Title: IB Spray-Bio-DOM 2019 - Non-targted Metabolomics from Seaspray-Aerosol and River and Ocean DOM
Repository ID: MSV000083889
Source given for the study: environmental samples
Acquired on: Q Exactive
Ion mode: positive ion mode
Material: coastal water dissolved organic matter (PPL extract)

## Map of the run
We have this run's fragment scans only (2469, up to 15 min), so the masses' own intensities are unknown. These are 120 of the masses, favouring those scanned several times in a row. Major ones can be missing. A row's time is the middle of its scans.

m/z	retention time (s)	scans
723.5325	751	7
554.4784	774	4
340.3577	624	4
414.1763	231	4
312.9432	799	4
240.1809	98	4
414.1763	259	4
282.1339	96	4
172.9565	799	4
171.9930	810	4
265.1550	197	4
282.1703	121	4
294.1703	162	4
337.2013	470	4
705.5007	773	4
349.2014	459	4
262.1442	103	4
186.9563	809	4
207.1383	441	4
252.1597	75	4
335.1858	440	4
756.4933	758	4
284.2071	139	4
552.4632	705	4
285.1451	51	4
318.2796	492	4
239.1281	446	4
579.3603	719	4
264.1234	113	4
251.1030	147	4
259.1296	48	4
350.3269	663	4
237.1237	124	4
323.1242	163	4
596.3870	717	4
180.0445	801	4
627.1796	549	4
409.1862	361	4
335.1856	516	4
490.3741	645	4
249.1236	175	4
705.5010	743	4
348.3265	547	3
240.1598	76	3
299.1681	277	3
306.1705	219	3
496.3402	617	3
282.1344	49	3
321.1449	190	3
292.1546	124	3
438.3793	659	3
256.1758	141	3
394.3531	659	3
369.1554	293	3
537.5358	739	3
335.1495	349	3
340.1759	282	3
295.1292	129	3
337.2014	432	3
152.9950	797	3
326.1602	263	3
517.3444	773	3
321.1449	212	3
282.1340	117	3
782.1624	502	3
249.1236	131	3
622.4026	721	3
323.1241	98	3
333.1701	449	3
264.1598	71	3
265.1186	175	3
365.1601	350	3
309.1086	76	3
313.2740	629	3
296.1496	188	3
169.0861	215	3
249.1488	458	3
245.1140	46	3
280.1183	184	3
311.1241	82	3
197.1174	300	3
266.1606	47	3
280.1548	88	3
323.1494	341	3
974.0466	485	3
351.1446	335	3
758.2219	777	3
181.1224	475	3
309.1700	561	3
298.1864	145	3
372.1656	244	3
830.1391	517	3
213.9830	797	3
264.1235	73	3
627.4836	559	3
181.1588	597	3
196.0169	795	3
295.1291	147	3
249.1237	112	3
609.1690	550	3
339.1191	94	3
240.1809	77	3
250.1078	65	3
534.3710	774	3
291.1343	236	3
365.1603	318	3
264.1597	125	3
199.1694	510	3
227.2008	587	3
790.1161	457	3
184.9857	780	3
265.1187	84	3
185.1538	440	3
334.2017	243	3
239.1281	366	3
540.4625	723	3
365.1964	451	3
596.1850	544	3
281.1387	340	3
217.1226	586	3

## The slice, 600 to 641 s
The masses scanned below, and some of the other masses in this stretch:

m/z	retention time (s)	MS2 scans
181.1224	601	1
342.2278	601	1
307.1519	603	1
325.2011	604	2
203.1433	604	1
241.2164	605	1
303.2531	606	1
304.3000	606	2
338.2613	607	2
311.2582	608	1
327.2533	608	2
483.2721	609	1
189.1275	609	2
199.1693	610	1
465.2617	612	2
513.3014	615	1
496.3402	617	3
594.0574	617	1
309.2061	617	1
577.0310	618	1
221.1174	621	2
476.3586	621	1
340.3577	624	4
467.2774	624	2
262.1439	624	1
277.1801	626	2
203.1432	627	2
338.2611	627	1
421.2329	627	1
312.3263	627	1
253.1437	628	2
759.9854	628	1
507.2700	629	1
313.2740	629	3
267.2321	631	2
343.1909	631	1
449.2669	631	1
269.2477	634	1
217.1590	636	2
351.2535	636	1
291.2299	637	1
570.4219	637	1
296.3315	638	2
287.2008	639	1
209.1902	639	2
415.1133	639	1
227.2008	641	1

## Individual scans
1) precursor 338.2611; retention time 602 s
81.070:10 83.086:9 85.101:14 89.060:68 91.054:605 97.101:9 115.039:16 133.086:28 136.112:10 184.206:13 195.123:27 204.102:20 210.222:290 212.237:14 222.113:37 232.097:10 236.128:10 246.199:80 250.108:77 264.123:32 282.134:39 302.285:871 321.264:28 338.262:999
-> Ion formula C21H37ClN+; adduct and structure open. (p = 1.00). Likely class: Benzene and substituted derivatives.
Annotated peaks: 338.262 = precursor; 302.285 = C21H36N+ (loss of HCl); 246.199 = C14H29ClN+ (loss of C7H8); 210.222 = C14H28N+ (loss of C7H9Cl); 91.054 = C7H7+

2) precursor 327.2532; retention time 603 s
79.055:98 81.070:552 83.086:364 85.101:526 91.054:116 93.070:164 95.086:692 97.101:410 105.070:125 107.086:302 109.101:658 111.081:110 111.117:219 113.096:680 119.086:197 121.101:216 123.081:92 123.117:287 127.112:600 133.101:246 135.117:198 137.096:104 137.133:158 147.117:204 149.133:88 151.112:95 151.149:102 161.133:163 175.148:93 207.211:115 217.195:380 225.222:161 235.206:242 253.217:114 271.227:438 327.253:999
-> Ion formula C19H35O4+; adduct and structure open. (p = 1.00).
Annotated peaks: 327.253 = precursor; 271.227 = C16H31O3+ (loss of C3H4O); 253.217 = C16H29O2+ (loss of C3H6O2); 235.206 = C16H27O+ (loss of C3H8O3); 225.222 = C15H29O+ (loss of C4H6O3); 217.195 = C16H25+; 207.211 = C15H27+ (loss of C4H8O4); 175.148 = C13H19+; 161.133 = C12H17+; 151.149 = C11H19+ (loss of C8H16O4); 151.112 = C10H15O+ (loss of C9H20O3); 149.133 = C11H17+ (loss of C8H18O4); 147.117 = C11H15+; 137.133 = C10H17+ (loss of C9H18O4); 137.096 = C9H13O+ (loss of C10H22O3); 135.117 = C10H15+ (loss of C9H20O4); 133.101 = C10H13+; 127.112 = C8H15O+; 123.117 = C9H15+; 123.081 = C8H11O+; 121.101 = C9H13+; 119.086 = C9H11+; 113.096 = C7H13O+; 111.117 = C8H15+; 111.081 = C7H11O+; 109.101 = C8H13+; 107.086 = C8H11+; 105.070 = C8H9+; 97.101 = C7H13+; 95.086 = C7H11+; 93.070 = C7H9+; 91.054 = C7H7+; 85.101 = C6H13+; 83.086 = C6H11+; 81.070 = C6H9+; 79.055 = C6H7+

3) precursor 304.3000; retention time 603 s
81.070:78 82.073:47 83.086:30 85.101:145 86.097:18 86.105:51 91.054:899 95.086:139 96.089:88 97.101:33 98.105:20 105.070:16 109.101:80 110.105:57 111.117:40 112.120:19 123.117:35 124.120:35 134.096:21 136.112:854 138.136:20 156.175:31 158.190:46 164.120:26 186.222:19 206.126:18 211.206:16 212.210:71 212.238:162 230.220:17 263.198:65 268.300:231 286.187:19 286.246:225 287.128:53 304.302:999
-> Ion formula C21H38N+; adduct and structure open. (p = 0.96).
Annotated peaks: 304.302 = precursor; 212.238 = C14H30N+ (loss of C7H8); 158.190 = C10H24N+ (loss of C11H14); 136.112 = C9H14N+ (loss of C12H24); 111.117 = C8H15+ (loss of C13H23N); 109.101 = C8H13+ (loss of C13H25N); 95.086 = C7H11+; 91.054 = C7H7+; 85.101 = C6H13+; 81.070 = C6H9+

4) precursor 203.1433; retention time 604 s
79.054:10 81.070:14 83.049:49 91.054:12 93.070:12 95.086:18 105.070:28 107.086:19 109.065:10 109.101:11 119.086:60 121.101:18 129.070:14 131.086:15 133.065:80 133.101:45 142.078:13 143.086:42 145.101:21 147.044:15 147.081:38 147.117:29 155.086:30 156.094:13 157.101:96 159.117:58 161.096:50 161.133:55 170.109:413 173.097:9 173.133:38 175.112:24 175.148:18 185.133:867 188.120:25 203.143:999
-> Likely formula C14H18O ([M+H]+, ion C14H19O+). (p = 0.70).
Annotated peaks: 203.143 = precursor; 185.133 = C14H17+ (loss of H2O); 173.133 = C13H17+ (loss of CH2O); 170.109 = C13H14+•; 161.133 = C12H17+ (loss of C2H2O); 161.096 = C11H13O+ (loss of C3H6); 159.117 = C12H15+ (loss of C2H4O); 157.101 = C12H13+ (loss of C2H6O); 147.081 = C10H11O+ (loss of C4H8); 143.086 = C11H11+ (loss of C3H8O); 133.101 = C10H13+ (loss of C4H6O); 133.065 = C9H9O+ (loss of C5H10); 119.086 = C9H11+ (loss of C5H8O); 83.049 = C5H7O+ (loss of C9H12)

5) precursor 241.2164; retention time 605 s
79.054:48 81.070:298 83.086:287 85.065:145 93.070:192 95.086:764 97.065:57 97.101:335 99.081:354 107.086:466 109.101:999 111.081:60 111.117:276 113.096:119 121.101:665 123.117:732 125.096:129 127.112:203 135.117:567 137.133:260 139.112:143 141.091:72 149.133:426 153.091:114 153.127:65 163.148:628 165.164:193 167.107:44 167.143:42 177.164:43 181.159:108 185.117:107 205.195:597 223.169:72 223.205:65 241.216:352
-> Likely formula C15H28O2 ([M+H]+, ion C15H29O2+). (p = 0.87).
Annotated peaks: 241.216 = precursor; 223.205 = C15H27O+ (loss of H2O); 205.195 = C15H25+ (loss of 2 H2O); 181.159 = C12H21O+ (loss of C3H8O); 177.164 = C13H21+; 167.143 = C11H19O+ (loss of C4H10O); 165.164 = C12H21+ (loss of C3H8O2); 163.148 = C12H19+; 153.127 = C10H17O+ (loss of C5H12O); 141.091 = C8H13O2+ (loss of C7H16); 139.112 = C9H15O+ (loss of C6H14O); 137.133 = C10H17+ (loss of C5H12O2); 127.112 = C8H15O+ (loss of C7H14O); 125.096 = C8H13O+ (loss of C7H16O); 123.117 = C9H15+ (loss of C6H14O2); 121.101 = C9H13+; 113.096 = C7H13O+ (loss of C8H16O); 111.117 = C8H15+ (loss of C7H14O2); 111.081 = C7H11O+ (loss of C8H18O); 109.101 = C8H13+ (loss of C7H16O2); 107.086 = C8H11+; 99.081 = C6H11O+ (loss of C9H18O); 97.101 = C7H13+ (loss of C8H16O2); 97.065 = C6H9O+ (loss of C9H20O); 95.086 = C7H11+ (loss of C8H18O2); 93.070 = C7H9+; 85.065 = C5H9O+ (loss of C10H20O); 83.086 = C6H11+ (loss of C9H18O2); 81.070 = C6H9+ (loss of C9H20O2); 79.054 = C6H7+

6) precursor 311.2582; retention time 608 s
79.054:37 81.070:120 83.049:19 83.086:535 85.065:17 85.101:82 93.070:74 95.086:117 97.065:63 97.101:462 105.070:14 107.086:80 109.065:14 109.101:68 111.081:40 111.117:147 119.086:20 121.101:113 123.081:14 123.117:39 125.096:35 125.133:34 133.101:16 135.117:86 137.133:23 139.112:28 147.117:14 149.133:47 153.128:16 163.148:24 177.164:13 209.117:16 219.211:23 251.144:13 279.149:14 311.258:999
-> Ion formula C19H35O3+; adduct and structure open. (p = 1.00). Likely class: Glycerolipids.
Annotated peaks: 311.258 = precursor; 219.211 = C16H27+ (loss of C3H8O3); 163.148 = C12H19+ (loss of C7H16O3); 149.133 = C11H17+ (loss of C8H18O3); 139.112 = C9H15O+ (loss of C10H20O2); 137.133 = C10H17+ (loss of C9H18O3); 135.117 = C10H15+ (loss of C9H20O3); 125.133 = C9H17+ (loss of C10H18O3); 125.096 = C8H13O+ (loss of C11H22O2); 123.117 = C9H15+ (loss of C10H20O3); 121.101 = C9H13+ (loss of C10H22O3); 111.117 = C8H15+; 111.081 = C7H11O+; 109.101 = C8H13+; 107.086 = C8H11+; 97.101 = C7H13+; 97.065 = C6H9O+; 95.086 = C7H11+; 93.070 = C7H9+; 85.101 = C6H13+; 83.086 = C6H11+; 81.070 = C6H9+; 79.054 = C6H7+

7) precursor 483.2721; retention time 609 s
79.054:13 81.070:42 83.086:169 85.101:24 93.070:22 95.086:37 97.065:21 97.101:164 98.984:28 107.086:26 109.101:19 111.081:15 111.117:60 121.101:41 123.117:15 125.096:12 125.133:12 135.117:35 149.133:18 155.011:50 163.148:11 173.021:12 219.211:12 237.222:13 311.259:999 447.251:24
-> Likely formula C22H43O9P ([M+H]+, ion C22H44O9P+). (p = 0.99). Likely class: Glycerophospholipids.
Annotated peaks: 311.259 = C19H35O3+ (loss of C3H9O6P); 155.011 = C3H8O5P+; 121.101 = C9H13+; 111.117 = C8H15+; 97.101 = C7H13+; 83.086 = C6H11+; 81.070 = C6H9+

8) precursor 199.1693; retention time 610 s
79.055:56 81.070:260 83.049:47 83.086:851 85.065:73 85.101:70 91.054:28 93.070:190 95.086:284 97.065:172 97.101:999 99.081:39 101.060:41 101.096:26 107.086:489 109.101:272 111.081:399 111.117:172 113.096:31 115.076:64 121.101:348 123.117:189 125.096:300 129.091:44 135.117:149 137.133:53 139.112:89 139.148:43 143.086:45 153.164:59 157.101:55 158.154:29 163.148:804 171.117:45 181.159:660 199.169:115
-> Tentatively 5-Dodecanolide, CCCCCCCC1CCCC(=O)O1 (C12H22O2, [M+H]+). (p = 0.69). Likely class: Lactones.
Annotated peaks: 199.169 = precursor; 181.159 = C12H21O+ (loss of H2O); 163.148 = C12H19+ (loss of 2 H2O); 153.164 = C11H21+ (loss of CH2O2); 139.148 = C10H19+ (loss of C2H4O2); 139.112 = C9H15O+ (loss of C3H8O); 137.133 = C10H17+ (loss of C2H6O2); 135.117 = C10H15+; 129.091 = C7H13O2+ (loss of C5H10); 125.096 = C8H13O+ (loss of C4H10O); 123.117 = C9H15+ (loss of C3H8O2); 121.101 = C9H13+; 115.076 = C6H11O2+ (loss of C6H12); 111.117 = C8H15+ (loss of C4H8O2); 111.081 = C7H11O+ (loss of C5H12O); 109.101 = C8H13+ (loss of C4H10O2); 107.086 = C8H11+; 101.060 = C5H9O2+ (loss of C7H14); 97.101 = C7H13+ (loss of C5H10O2); 97.065 = C6H9O+ (loss of C6H14O); 95.086 = C7H11+ (loss of C5H12O2); 93.070 = C7H9+; 85.101 = C6H13+ (loss of C6H10O2); 85.065 = C5H9O+ (loss of C7H14O); 83.086 = C6H11+ (loss of C6H12O2); 83.049 = C5H7O+ (loss of C7H16O); 81.070 = C6H9+ (loss of C6H14O2); 79.055 = C6H7+
Structure candidates for C12H22O2 [M+H]+, most likely first: 5-Dodecanolide, CCCCCCCC1CCCC(=O)O1: 69%; gamma-Dodecalactone, CCCCCCCCC1CCC(=O)O1: 5%; 7-Hexyloxepan-2-one, CCCCCCC1CCCCC(=O)O1: 5%; not listed: 21%

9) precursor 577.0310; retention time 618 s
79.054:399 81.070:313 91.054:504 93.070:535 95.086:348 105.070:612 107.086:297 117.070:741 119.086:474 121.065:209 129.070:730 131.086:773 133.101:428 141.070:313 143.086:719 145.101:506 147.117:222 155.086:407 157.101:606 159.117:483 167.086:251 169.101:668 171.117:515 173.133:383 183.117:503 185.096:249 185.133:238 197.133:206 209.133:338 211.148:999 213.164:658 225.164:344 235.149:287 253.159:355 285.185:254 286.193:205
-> By mass alone: 173.133 C13H17+, 171.117 C13H15+, 169.101 C13H13+, 159.117 C12H15+, 157.101 C12H13+, 155.086 C12H11+, 147.117 C11H15+, 145.101 C11H13+, 143.086 C11H11+, 141.070 C11H9+, 133.101 C10H13+, 131.086 C10H11+, 129.070 C10H9+, 121.065 C8H9O+, 119.086 C9H11+, 117.070 C9H9+, 107.086 C8H11+, 105.070 C8H9+, 95.086 C7H11+, 93.070 C7H9+, 91.054 C7H7+, 81.070 C6H9+, 79.054 C6H7+. No formula scored well. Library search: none.

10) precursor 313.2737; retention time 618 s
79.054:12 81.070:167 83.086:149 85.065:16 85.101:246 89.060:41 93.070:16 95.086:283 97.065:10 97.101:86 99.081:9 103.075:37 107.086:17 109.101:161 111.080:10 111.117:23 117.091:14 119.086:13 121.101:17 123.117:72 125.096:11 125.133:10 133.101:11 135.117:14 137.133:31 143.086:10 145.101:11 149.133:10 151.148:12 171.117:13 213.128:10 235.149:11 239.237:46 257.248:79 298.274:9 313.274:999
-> Ion formula C19H37O3+; adduct and structure open. (p = 1.00). Likely class: Glycerolipids.
Annotated peaks: 313.274 = precursor; 257.248 = C16H33O2+ (loss of C3H4O); 239.237 = C16H31O+ (loss of C3H6O2); 151.148 = C11H19+ (loss of C8H18O3); 145.101 = C11H13+; 137.133 = C10H17+ (loss of C9H20O3); 135.117 = C10H15+; 123.117 = C9H15+ (loss of C10H22O3); 121.101 = C9H13+; 119.086 = C9H11+; 117.091 = C6H13O2+ (loss of C13H24O); 111.117 = C8H15+; 109.101 = C8H13+; 107.086 = C8H11+; 103.075 = C5H11O2+; 97.101 = C7H13+; 95.086 = C7H11+; 93.070 = C7H9+; 85.101 = C6H13+; 85.065 = C5H9O+; 83.086 = C6H11+; 81.070 = C6H9+; 79.054 = C6H7+

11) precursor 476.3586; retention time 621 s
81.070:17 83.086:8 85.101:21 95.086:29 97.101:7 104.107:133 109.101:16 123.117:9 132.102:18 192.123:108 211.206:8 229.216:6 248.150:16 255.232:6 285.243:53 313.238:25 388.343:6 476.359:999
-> Ion formula probably C25H50NO7+. (p = 0.61).
Annotated peaks: 476.359 = precursor; 388.343 = C22H46NO4+ (loss of C3H4O3); 313.238 = C18H33O4+ (loss of C7H17NO3); 285.243 = C17H33O3+ (loss of C8H17NO4); 255.232 = C16H31O2+; 248.150 = C11H22NO5+; 229.216 = C14H29O2+; 211.206 = C14H27O+; 192.123 = C8H18NO4+; 132.102 = C6H14NO2+; 123.117 = C9H15+; 109.101 = C8H13+; 104.107 = C5H14NO+; 97.101 = C7H13+; 95.086 = C7H11+; 85.101 = C6H13+; 83.086 = C6H11+; 81.070 = C6H9+

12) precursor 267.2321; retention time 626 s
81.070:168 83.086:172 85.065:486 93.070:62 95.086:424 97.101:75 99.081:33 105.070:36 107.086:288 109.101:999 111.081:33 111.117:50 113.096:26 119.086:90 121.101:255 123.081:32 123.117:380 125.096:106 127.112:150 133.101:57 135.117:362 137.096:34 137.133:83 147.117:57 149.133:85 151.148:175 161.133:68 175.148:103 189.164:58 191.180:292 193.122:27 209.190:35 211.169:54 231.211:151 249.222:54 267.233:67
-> Likely formula C17H30O2 ([M+H]+, ion C17H31O2+). (p = 0.80).
Annotated peaks: 267.233 = precursor; 249.222 = C17H29O+ (loss of H2O); 231.211 = C17H27+ (loss of 2 H2O); 211.169 = C13H23O2+ (loss of C4H8); 191.180 = C14H23+ (loss of C3H8O2); 189.164 = C14H21+; 151.148 = C11H19+ (loss of C6H12O2); 149.133 = C11H17+ (loss of C6H14O2); 137.133 = C10H17+ (loss of C7H14O2); 135.117 = C10H15+ (loss of C7H16O2); 133.101 = C10H13+; 127.112 = C8H15O+ (loss of C9H16O); 125.096 = C8H13O+ (loss of C9H18O); 123.117 = C9H15+ (loss of C8H16O2); 121.101 = C9H13+ (loss of C8H18O2); 119.086 = C9H11+; 111.117 = C8H15+ (loss of C9H16O2); 109.101 = C8H13+ (loss of C9H18O2); 107.086 = C8H11+ (loss of C9H20O2); 97.101 = C7H13+ (loss of C10H18O2); 95.086 = C7H11+ (loss of C10H20O2); 93.070 = C7H9+ (loss of C10H22O2); 85.065 = C5H9O+ (loss of C12H22O); 83.086 = C6H11+ (loss of C11H20O2); 81.070 = C6H9+ (loss of C11H22O2)

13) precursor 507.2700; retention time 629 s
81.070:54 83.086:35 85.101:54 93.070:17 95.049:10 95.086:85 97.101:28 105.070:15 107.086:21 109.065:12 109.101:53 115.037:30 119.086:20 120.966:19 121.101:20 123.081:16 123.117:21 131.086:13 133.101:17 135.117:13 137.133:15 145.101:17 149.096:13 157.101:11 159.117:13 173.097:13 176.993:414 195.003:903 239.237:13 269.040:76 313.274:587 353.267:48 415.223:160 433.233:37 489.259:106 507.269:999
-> Lipid LPG 16:0 (C22H45O9P, [M+Na]+); chains and positions are not fixed. (p = 0.93).
Annotated peaks: 507.269 = precursor; 489.259 = C22H43NaO8P+ (loss of H2O); 433.233 = C19H39NaO7P+ (loss of C3H6O2); 415.223 = C19H37NaO6P+ (loss of C3H8O3); 353.267 = C19H38NaO4+ (loss of C3H7O5P); 313.274 = C19H37O3+ (loss of C3H8NaO6P); 269.040 = C6H15NaO8P+; 195.003 = C3H9NaO6P+; 176.993 = C3H7NaO5P+; 109.101 = C8H13+; 95.086 = C7H11+; 85.101 = C6H13+; 81.070 = C6H9+

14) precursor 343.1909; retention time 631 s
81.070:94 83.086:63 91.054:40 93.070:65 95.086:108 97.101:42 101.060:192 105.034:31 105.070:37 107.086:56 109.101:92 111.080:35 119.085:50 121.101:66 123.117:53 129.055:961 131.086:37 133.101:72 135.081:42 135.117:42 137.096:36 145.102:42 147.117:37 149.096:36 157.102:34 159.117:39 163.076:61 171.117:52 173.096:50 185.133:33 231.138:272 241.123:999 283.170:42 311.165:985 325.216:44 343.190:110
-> Ion formula C21H27O4+; adduct and structure open. (p = 1.00).
Annotated peaks: 343.190 = precursor; 311.165 = C20H23O3+ (loss of CH4O); 283.170 = C19H23O2+ (loss of C2H4O2); 241.123 = C16H17O2+ (loss of C5H10O2); 231.138 = C15H19O2+ (loss of C6H8O2); 173.096 = C12H13O+ (loss of C9H14O3); 171.117 = C13H15+ (loss of C8H12O4); 163.076 = C10H11O2+ (loss of C11H16O2); 145.102 = C11H13+ (loss of C10H14O4); 135.117 = C10H15+; 135.081 = C9H11O+; 133.101 = C10H13+; 129.055 = C6H9O3+; 123.117 = C9H15+; 121.101 = C9H13+; 119.085 = C9H11+; 109.101 = C8H13+; 107.086 = C8H11+; 101.060 = C5H9O2+; 97.101 = C7H13+; 95.086 = C7H11+; 93.070 = C7H9+; 83.086 = C6H11+; 81.070 = C6H9+

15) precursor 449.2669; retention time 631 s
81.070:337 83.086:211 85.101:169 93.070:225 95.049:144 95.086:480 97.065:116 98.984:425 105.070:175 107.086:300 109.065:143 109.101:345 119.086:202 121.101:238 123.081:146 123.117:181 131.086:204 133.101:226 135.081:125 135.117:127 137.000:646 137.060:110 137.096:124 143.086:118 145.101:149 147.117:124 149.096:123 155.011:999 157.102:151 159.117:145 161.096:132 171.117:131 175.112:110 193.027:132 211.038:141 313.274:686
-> Ion formula probably C22H42O7P+. This ion alone may not settle the call. (p = 0.73).
Annotated peaks: 313.274 = C19H37O3+ (loss of C3H5O4P); 211.038 = C6H12O6P+; 193.027 = C6H10O5P+; 175.112 = C12H15O+; 171.117 = C13H15+; 161.096 = C11H13O+; 159.117 = C12H15+; 157.102 = C12H13+; 155.011 = C3H8O5P+; 149.096 = C10H13O+; 147.117 = C11H15+; 145.101 = C11H13+; 143.086 = C11H11+; 137.096 = C9H13O+; 137.060 = C8H9O2+; 137.000 = C3H6O4P+; 135.117 = C10H15+; 135.081 = C9H11O+; 133.101 = C10H13+; 131.086 = C10H11+; 123.117 = C9H15+; 123.081 = C8H11O+; 121.101 = C9H13+; 119.086 = C9H11+; 109.101 = C8H13+; 109.065 = C7H9O+; 107.086 = C8H11+; 105.070 = C8H9+; 98.984 = H4O4P+; 97.065 = C6H9O+; 95.086 = C7H11+; 95.049 = C6H7O+; 93.070 = C7H9+; 85.101 = C6H13+; 83.086 = C6H11+; 81.070 = C6H9+

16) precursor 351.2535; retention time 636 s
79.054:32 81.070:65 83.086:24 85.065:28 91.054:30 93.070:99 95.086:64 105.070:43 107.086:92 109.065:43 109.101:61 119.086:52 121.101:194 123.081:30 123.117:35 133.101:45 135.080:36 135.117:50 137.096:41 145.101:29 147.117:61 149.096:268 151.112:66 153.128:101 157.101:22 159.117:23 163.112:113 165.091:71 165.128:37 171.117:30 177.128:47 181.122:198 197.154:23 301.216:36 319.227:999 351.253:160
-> Likely formula C21H34O4 ([M+H]+, ion C21H35O4+). (p = 0.75).
Annotated peaks: 351.253 = precursor; 319.227 = C20H31O3+ (loss of CH4O); 181.122 = C11H17O2+ (loss of C10H18O2); 177.128 = C12H17O+ (loss of C9H18O3); 165.091 = C10H13O2+ (loss of C11H22O2); 163.112 = C11H15O+ (loss of C10H20O3); 153.128 = C10H17O+ (loss of C11H18O3); 151.112 = C10H15O+; 149.096 = C10H13O+; 147.117 = C11H15+; 137.096 = C9H13O+; 135.117 = C10H15+; 133.101 = C10H13+; 121.101 = C9H13+; 119.086 = C9H11+; 109.101 = C8H13+; 109.065 = C7H9O+; 107.086 = C8H11+; 105.070 = C8H9+; 95.086 = C7H11+; 93.070 = C7H9+; 81.070 = C6H9+

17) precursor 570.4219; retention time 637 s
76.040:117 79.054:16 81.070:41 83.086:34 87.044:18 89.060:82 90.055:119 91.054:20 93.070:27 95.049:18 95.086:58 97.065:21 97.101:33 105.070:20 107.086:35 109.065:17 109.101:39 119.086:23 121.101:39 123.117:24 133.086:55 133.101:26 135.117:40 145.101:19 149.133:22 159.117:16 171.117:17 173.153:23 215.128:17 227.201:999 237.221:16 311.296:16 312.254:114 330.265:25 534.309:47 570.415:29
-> Likely formula C28H56O10 ([M+NH4]+, ion C28H60NO10+). (p = 0.77).
Annotated peaks: 570.415 = precursor; 312.254 = C18H34NO3+; 227.201 = C14H27O2+; 133.086 = C6H13O3+; 95.086 = C7H11+; 89.060 = C4H9O2+; 81.070 = C6H9+
Structure candidates for C28H56O10 [M+NH4]+, most likely first: CCCCCCCCCCCC(=O)OCCOCCOCCOCCOCCOCCOCCOCCO: 35%; not listed: 65%

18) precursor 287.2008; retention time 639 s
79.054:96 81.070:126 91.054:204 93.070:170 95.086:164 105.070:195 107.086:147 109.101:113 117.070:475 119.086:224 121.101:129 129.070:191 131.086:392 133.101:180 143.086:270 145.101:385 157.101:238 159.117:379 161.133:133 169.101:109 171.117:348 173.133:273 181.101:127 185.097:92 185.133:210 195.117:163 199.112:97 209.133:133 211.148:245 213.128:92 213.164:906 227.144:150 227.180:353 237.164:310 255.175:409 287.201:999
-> Ion formula C19H27O2+; adduct and structure open. (p = 1.00).
Annotated peaks: 287.201 = precursor; 255.175 = C18H23O+ (loss of CH4O); 237.164 = C18H21+; 227.180 = C17H23+ (loss of C2H4O2); 227.144 = C16H19O+ (loss of C3H8O); 213.164 = C16H21+ (loss of C3H6O2); 213.128 = C15H17O+ (loss of C4H10O); 211.148 = C16H19+ (loss of C3H8O2); 209.133 = C16H17+; 199.112 = C14H15O+ (loss of C5H12O); 185.133 = C14H17+ (loss of C5H10O2); 185.097 = C13H13O+ (loss of C6H14O); 173.133 = C13H17+ (loss of C6H10O2); 171.117 = C13H15+ (loss of C6H12O2); 169.101 = C13H13+ (loss of C6H14O2); 161.133 = C12H17+ (loss of C7H10O2); 159.117 = C12H15+ (loss of C7H12O2); 157.101 = C12H13+ (loss of C7H14O2); 145.101 = C11H13+ (loss of C8H14O2); 143.086 = C11H11+ (loss of C8H16O2); 133.101 = C10H13+ (loss of C9H14O2); 131.086 = C10H11+ (loss of C9H16O2); 129.070 = C10H9+ (loss of C9H18O2); 121.101 = C9H13+ (loss of C10H14O2); 119.086 = C9H11+ (loss of C10H16O2); 117.070 = C9H9+ (loss of C10H18O2); 109.101 = C8H13+ (loss of C11H14O2); 107.086 = C8H11+ (loss of C11H16O2); 105.070 = C8H9+ (loss of C11H18O2); 95.086 = C7H11+ (loss of C12H16O2); 93.070 = C7H9+ (loss of C12H18O2); 91.054 = C7H7+ (loss of C12H20O2); 81.070 = C6H9+; 79.054 = C6H7+

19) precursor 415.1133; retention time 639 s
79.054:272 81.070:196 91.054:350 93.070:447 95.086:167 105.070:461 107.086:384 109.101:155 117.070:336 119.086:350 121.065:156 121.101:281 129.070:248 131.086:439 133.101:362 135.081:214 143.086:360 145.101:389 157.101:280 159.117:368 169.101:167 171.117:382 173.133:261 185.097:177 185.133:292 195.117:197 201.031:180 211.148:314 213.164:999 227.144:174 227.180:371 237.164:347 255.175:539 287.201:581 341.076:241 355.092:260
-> Mass differences fit C2H4O2 to 355.092. By mass alone: 173.133 C13H17+, 171.117 C13H15+, 169.101 C13H13+, 159.117 C12H15+, 157.101 C12H13+, 145.101 C11H13+, 143.086 C11H11+, 135.081 C9H11O+, 133.101 C10H13+, 131.086 C10H11+, 129.070 C10H9+, 121.101 C9H13+, 121.065 C8H9O+, 119.086 C9H11+, 117.070 C9H9+, 109.101 C8H13+, 107.086 C8H11+, 105.070 C8H9+, 95.086 C7H11+, 93.070 C7H9+, 91.054 C7H7+, 81.070 C6H9+, 79.054 C6H7+. No formula scored well. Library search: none.

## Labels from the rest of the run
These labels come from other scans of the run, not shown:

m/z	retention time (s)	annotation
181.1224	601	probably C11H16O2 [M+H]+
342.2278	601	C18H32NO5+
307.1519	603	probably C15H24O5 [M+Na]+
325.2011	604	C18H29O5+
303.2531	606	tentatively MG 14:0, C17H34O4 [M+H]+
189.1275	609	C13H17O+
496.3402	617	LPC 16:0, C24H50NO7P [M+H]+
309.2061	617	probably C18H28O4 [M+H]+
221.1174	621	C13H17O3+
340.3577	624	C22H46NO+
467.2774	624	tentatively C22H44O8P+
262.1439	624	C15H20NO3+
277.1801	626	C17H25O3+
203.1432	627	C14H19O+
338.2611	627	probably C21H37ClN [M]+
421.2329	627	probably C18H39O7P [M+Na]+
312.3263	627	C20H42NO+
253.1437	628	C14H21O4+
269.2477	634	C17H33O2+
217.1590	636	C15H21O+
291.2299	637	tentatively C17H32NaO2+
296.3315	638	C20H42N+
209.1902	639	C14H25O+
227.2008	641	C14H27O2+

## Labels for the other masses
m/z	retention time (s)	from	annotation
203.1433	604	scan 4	probably C14H18O [M+H]+
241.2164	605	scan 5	probably C15H28O2 [M+H]+
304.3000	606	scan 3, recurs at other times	C21H38N+ (perhaps background, or a peak's tail)
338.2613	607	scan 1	C21H37ClN+
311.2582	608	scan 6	C19H35O3+
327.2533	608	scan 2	C19H35O4+
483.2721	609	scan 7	probably C22H43O9P [M+H]+
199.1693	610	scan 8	tentatively 5-Dodecanolide, C12H22O2 [M+H]+
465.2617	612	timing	probably [M+H-H2O]+ of the molecule that gives 483.2721 (C22H43O9P)
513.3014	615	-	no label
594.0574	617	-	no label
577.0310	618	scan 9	no label
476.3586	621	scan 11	tentatively C25H50NO7+
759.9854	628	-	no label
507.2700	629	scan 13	LPG 16:0, C22H45O9P [M+Na]+
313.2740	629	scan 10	C19H37O3+
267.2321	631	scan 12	probably C17H30O2 [M+H]+
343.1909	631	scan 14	C21H27O4+
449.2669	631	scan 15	tentatively C22H42O7P+
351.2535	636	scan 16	probably C21H34O4 [M+H]+
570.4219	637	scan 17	probably C28H56O10 [M+NH4]+
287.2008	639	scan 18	C19H27O2+
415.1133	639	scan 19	no label

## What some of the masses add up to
- At 609 s, 2 masses probably come from one molecule, C22H43O9P: 483.2721 [M+H]+ and 465.2617 [M+H-H2O]+.